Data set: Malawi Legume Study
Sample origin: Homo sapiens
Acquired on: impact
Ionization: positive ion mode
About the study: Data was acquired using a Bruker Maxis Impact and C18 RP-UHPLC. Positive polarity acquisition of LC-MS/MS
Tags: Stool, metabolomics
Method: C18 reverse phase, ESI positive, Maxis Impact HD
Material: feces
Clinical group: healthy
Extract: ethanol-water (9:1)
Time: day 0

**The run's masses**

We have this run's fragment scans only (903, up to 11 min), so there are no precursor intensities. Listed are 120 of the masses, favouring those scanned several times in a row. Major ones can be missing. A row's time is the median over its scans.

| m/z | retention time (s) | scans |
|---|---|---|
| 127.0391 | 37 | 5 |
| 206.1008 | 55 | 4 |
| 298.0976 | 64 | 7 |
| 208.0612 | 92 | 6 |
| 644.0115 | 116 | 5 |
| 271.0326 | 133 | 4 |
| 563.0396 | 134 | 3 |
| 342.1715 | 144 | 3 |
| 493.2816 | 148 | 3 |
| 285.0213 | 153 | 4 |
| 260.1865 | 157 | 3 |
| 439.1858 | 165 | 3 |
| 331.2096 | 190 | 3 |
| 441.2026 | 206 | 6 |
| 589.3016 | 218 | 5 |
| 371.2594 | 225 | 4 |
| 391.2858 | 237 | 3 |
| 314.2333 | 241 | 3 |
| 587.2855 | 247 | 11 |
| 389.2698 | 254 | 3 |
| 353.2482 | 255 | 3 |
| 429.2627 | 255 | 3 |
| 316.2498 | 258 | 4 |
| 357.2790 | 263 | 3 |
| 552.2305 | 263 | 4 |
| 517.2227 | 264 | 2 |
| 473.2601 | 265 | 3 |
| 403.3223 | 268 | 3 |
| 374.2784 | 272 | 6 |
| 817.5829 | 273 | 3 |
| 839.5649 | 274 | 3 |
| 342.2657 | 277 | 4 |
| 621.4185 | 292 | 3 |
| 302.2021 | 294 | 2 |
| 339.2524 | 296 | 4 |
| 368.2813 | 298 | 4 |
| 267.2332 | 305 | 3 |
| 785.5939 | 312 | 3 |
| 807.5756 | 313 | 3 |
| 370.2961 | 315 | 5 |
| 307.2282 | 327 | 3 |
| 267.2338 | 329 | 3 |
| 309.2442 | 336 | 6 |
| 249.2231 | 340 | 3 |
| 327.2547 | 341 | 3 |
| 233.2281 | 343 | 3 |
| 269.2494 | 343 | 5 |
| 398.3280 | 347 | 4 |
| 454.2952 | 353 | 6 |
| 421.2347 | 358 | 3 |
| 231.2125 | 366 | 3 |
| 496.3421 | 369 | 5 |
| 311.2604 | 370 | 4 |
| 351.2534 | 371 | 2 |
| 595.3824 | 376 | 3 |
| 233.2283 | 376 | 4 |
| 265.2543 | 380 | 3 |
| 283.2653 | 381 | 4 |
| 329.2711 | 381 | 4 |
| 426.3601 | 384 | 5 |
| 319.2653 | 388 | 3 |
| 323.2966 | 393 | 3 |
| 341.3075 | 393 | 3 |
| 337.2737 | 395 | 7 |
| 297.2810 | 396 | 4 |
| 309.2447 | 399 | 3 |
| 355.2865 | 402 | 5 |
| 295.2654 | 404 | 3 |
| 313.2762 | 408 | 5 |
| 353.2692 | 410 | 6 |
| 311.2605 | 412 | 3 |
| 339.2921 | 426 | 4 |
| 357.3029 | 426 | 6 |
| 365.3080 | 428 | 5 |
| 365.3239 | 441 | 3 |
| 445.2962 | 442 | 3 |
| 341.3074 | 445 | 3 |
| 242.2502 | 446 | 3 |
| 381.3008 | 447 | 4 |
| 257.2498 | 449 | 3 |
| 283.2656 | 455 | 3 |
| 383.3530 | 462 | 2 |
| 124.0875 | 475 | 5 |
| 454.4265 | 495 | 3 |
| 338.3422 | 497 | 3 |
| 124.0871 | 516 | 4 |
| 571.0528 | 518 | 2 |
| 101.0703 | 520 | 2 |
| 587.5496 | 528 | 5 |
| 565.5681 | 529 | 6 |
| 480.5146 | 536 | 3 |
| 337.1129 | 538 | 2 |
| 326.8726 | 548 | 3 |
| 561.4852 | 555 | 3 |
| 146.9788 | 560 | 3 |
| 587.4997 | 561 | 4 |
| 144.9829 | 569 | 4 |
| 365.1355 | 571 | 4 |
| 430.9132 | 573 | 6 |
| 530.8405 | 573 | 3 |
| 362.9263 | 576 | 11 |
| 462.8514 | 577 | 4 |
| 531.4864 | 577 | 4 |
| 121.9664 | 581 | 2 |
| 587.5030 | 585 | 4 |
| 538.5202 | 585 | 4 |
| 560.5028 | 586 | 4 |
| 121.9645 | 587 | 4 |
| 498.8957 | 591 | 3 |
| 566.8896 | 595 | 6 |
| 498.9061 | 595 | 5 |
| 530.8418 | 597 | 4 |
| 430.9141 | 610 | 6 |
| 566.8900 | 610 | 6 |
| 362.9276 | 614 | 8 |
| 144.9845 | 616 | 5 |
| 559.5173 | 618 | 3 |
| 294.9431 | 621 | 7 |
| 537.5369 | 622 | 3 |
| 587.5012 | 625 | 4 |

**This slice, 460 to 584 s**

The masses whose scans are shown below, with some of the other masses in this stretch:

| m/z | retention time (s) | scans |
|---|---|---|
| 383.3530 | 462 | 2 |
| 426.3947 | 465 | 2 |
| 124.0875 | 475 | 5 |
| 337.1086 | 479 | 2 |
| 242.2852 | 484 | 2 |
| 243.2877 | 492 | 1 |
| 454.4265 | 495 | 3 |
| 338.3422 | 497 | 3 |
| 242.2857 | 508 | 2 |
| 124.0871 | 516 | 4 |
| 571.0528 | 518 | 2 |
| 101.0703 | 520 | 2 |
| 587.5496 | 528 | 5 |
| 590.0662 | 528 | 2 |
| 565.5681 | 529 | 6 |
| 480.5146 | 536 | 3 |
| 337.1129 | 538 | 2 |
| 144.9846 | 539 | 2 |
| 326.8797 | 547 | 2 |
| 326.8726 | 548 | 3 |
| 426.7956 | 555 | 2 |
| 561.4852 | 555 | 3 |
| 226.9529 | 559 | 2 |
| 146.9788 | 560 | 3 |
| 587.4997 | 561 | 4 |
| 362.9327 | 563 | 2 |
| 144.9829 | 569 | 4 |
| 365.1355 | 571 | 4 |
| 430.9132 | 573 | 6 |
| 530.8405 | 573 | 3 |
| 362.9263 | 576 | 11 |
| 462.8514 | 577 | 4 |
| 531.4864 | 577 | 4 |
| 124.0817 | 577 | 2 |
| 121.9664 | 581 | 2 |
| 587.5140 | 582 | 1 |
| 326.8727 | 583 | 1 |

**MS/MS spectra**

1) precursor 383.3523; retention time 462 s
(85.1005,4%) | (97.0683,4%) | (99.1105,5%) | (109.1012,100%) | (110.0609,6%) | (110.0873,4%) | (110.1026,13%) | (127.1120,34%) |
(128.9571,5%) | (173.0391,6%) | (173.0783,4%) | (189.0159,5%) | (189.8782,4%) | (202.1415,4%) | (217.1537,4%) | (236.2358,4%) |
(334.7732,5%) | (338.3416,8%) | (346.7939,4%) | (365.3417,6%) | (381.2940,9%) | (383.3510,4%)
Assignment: Likely formula C24H46O3 ([M+H]+, ion C24H47O3+). Estimated probability 0.88.

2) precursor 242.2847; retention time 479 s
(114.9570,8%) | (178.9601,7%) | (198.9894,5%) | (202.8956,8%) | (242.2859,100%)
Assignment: Ion formula C16H36N+; adduct and structure open.

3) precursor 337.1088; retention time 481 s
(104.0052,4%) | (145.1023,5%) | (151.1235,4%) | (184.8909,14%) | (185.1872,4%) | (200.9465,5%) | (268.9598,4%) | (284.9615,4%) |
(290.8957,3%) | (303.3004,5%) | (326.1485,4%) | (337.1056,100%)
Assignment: By mass alone: 151.1235 C9H15N2+, 145.1023 C11H13+. No confident formula. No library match.

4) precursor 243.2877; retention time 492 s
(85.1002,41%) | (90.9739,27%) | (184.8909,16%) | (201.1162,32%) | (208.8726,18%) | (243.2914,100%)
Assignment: Ion formula probably C16H36N+. What was isolated is the M+1 isotope of that ion.

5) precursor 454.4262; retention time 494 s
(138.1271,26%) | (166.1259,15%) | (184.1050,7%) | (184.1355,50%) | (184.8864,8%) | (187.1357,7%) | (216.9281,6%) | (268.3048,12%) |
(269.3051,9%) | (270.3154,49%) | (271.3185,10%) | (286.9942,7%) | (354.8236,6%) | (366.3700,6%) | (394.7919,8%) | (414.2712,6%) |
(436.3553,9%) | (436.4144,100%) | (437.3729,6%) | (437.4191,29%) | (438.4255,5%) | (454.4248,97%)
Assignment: Mass differences fit H2O to 436.4144. Ion formula C28H56NO3+; adduct and structure open. This scan alone may not settle the call. Estimated probability 0.97.
Ranked candidates for C28H55NO3 [M+H]+: 10-(octadecylamino)-10-oxodecanoic acid, CCCCCCCCCCCCCCCCCCNC(=O)CCCCCCCCC(=O)O: 0.29 | other: 0.71

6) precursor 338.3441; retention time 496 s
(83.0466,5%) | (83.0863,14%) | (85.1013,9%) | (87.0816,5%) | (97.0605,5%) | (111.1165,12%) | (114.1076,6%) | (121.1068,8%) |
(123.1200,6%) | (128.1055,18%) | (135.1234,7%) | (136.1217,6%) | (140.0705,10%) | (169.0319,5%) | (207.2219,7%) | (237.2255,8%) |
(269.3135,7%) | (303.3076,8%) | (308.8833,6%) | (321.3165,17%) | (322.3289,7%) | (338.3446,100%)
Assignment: Mass differences fit NH3 to 321.3165, H2O + NH3 to 303.3076. Ion formula C22H44NO+; adduct and structure open. This scan alone may not settle the call.

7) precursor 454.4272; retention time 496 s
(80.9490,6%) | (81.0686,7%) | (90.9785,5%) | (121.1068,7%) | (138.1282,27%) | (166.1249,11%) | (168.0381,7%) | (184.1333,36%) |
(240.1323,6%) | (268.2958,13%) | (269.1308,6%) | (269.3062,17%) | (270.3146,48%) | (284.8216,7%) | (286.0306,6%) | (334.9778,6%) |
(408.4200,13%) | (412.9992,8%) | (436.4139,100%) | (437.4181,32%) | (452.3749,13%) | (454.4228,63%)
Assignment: Mass differences fit CH2O2 to 408.4200. Ion formula C28H56NO3+; adduct and structure open. This scan alone may not settle the call. Estimated probability 0.90.

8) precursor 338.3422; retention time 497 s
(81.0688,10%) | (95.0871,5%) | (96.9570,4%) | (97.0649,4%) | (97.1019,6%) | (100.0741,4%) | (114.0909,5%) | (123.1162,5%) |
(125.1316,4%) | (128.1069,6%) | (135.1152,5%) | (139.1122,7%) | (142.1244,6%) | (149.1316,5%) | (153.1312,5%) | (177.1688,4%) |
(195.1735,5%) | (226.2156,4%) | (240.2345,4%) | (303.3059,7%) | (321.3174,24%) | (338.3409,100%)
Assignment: Mass differences fit NH3 to 321.3174, H2O + NH3 to 303.3059. Tentatively the lipid FA 22:1 amide (C22H43NO, [M+H]+). Estimated probability 0.58.

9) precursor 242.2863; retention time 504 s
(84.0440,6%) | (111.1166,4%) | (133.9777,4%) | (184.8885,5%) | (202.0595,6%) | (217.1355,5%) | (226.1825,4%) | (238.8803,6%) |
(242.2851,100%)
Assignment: Ion formula C16H36N+; adduct and structure open. This scan alone may not settle the call.

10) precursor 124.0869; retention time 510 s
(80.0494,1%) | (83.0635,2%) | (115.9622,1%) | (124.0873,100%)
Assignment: Ion formula C6H10N3+; adduct and structure open.

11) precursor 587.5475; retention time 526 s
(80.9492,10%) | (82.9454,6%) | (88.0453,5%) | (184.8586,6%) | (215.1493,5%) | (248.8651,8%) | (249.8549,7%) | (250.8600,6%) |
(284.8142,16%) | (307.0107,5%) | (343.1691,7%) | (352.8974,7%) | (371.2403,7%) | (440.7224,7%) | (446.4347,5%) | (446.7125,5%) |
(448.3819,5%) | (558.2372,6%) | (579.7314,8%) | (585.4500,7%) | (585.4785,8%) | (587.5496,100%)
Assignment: Ion formula probably C36H72N2NaO2+. Another ion of the same compound would help confirm this.

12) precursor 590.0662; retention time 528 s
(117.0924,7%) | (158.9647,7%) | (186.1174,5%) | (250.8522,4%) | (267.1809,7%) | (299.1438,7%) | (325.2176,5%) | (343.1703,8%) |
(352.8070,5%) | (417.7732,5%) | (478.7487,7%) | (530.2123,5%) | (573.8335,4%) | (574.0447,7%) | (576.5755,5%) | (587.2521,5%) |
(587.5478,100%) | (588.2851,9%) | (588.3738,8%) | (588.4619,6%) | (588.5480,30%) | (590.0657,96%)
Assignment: Likely inorganic or metal-containing ion. This scan alone may not settle the call. Estimated probability 0.78.

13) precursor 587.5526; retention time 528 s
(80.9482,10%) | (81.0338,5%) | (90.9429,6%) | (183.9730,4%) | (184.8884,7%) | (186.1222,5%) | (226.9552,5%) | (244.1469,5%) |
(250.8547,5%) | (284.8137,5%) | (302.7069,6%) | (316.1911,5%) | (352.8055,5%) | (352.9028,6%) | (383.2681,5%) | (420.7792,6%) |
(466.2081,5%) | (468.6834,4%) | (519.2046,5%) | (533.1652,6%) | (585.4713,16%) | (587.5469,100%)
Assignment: Ion formula probably C36H72N2NaO2+. Another ion of the same compound would help confirm this.

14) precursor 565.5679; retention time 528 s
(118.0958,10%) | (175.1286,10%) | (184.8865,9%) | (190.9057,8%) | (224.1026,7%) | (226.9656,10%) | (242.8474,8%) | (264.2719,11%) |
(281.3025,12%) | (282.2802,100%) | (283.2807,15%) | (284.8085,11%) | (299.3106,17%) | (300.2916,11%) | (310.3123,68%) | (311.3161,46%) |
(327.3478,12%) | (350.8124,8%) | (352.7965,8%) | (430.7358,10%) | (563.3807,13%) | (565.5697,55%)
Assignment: Ion formula probably C36H73N2O2+. Estimated probability 0.65.
Ranked candidates for C36H72N2O2 [M+H]+: N-[2-(hexadecanoylamino)ethyl]octadecanamide, CCCCCCCCCCCCCCCCCC(=O)NCCNC(=O)CCCCCCCCCCCCCCC: 0.22 | N-[4-(hexadecanoylamino)butyl]hexadecanamide, CCCCCCCCCCCCCCCC(=O)NCCCCNC(=O)CCCCCCCCCCCCCCC: 0.07 | other: 0.71

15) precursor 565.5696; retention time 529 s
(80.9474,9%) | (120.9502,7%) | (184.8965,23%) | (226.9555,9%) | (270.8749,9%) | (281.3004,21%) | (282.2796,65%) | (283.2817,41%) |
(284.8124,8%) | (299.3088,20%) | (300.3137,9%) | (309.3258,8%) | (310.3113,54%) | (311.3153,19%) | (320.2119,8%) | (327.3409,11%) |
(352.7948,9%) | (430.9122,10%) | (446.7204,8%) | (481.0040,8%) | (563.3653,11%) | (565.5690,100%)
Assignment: Ion formula C36H73N2O2+; adduct and structure open. This scan alone may not settle the call.

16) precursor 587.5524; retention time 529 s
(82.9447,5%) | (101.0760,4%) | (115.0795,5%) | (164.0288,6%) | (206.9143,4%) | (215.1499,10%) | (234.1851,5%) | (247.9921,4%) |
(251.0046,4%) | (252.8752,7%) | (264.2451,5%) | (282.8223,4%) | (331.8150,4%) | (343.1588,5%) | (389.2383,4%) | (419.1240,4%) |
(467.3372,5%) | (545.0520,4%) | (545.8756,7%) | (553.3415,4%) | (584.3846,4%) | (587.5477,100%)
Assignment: Ion formula probably C36H72N2NaO2+. Another ion of the same compound would help confirm this.

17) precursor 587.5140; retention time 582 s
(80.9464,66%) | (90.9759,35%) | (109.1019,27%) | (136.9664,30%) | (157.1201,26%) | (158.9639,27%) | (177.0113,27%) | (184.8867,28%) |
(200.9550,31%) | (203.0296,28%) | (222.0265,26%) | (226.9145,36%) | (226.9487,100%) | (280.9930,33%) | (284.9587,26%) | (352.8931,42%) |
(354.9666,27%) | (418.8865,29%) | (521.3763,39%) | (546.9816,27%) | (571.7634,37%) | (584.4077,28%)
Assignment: Ion formula probably C35H68N2NaO3+. Another ion of the same compound would help confirm this.

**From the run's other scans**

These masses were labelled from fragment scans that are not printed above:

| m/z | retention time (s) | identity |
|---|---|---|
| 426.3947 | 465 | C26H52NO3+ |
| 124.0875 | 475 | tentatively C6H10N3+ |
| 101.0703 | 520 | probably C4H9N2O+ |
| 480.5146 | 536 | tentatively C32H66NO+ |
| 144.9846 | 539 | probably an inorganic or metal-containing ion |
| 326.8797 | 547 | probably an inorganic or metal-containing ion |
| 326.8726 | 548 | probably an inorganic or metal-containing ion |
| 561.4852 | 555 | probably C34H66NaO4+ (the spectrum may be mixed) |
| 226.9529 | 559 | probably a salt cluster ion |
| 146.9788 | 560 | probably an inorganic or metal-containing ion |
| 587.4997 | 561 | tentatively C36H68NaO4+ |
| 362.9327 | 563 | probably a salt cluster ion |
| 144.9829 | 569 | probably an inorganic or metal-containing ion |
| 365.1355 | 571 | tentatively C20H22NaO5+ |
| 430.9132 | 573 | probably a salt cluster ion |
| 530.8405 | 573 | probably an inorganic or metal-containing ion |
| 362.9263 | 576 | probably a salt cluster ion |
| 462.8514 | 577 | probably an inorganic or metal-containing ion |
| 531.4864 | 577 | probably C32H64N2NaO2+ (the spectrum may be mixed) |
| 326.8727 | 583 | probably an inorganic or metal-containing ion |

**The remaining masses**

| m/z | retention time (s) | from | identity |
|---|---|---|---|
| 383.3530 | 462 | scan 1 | probably C24H46O3 [M+H]+ |
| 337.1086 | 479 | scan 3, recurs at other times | unknown (perhaps background, or a peak's tail) |
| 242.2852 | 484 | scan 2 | probably C16H36N+ |
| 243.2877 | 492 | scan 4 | perhaps an isotope peak of C16H36N+ |
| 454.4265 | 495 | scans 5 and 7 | probably C28H56NO3+ |
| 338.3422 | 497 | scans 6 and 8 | tentatively FA 22:1 amide, C22H43NO [M+H]+, usually a lab contaminant |
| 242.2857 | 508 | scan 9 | probably C16H36N+ |
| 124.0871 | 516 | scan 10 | probably C6H10N3+ |
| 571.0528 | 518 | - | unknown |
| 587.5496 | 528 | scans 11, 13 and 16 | tentatively C36H72N2NaO2+ |
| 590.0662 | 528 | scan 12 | probably an inorganic or metal-containing ion |
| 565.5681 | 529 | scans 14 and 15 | tentatively C36H73N2O2+ |
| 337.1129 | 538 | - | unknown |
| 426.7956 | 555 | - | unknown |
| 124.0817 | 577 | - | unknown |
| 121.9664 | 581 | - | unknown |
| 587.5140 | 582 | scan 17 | tentatively C35H68N2NaO3+ |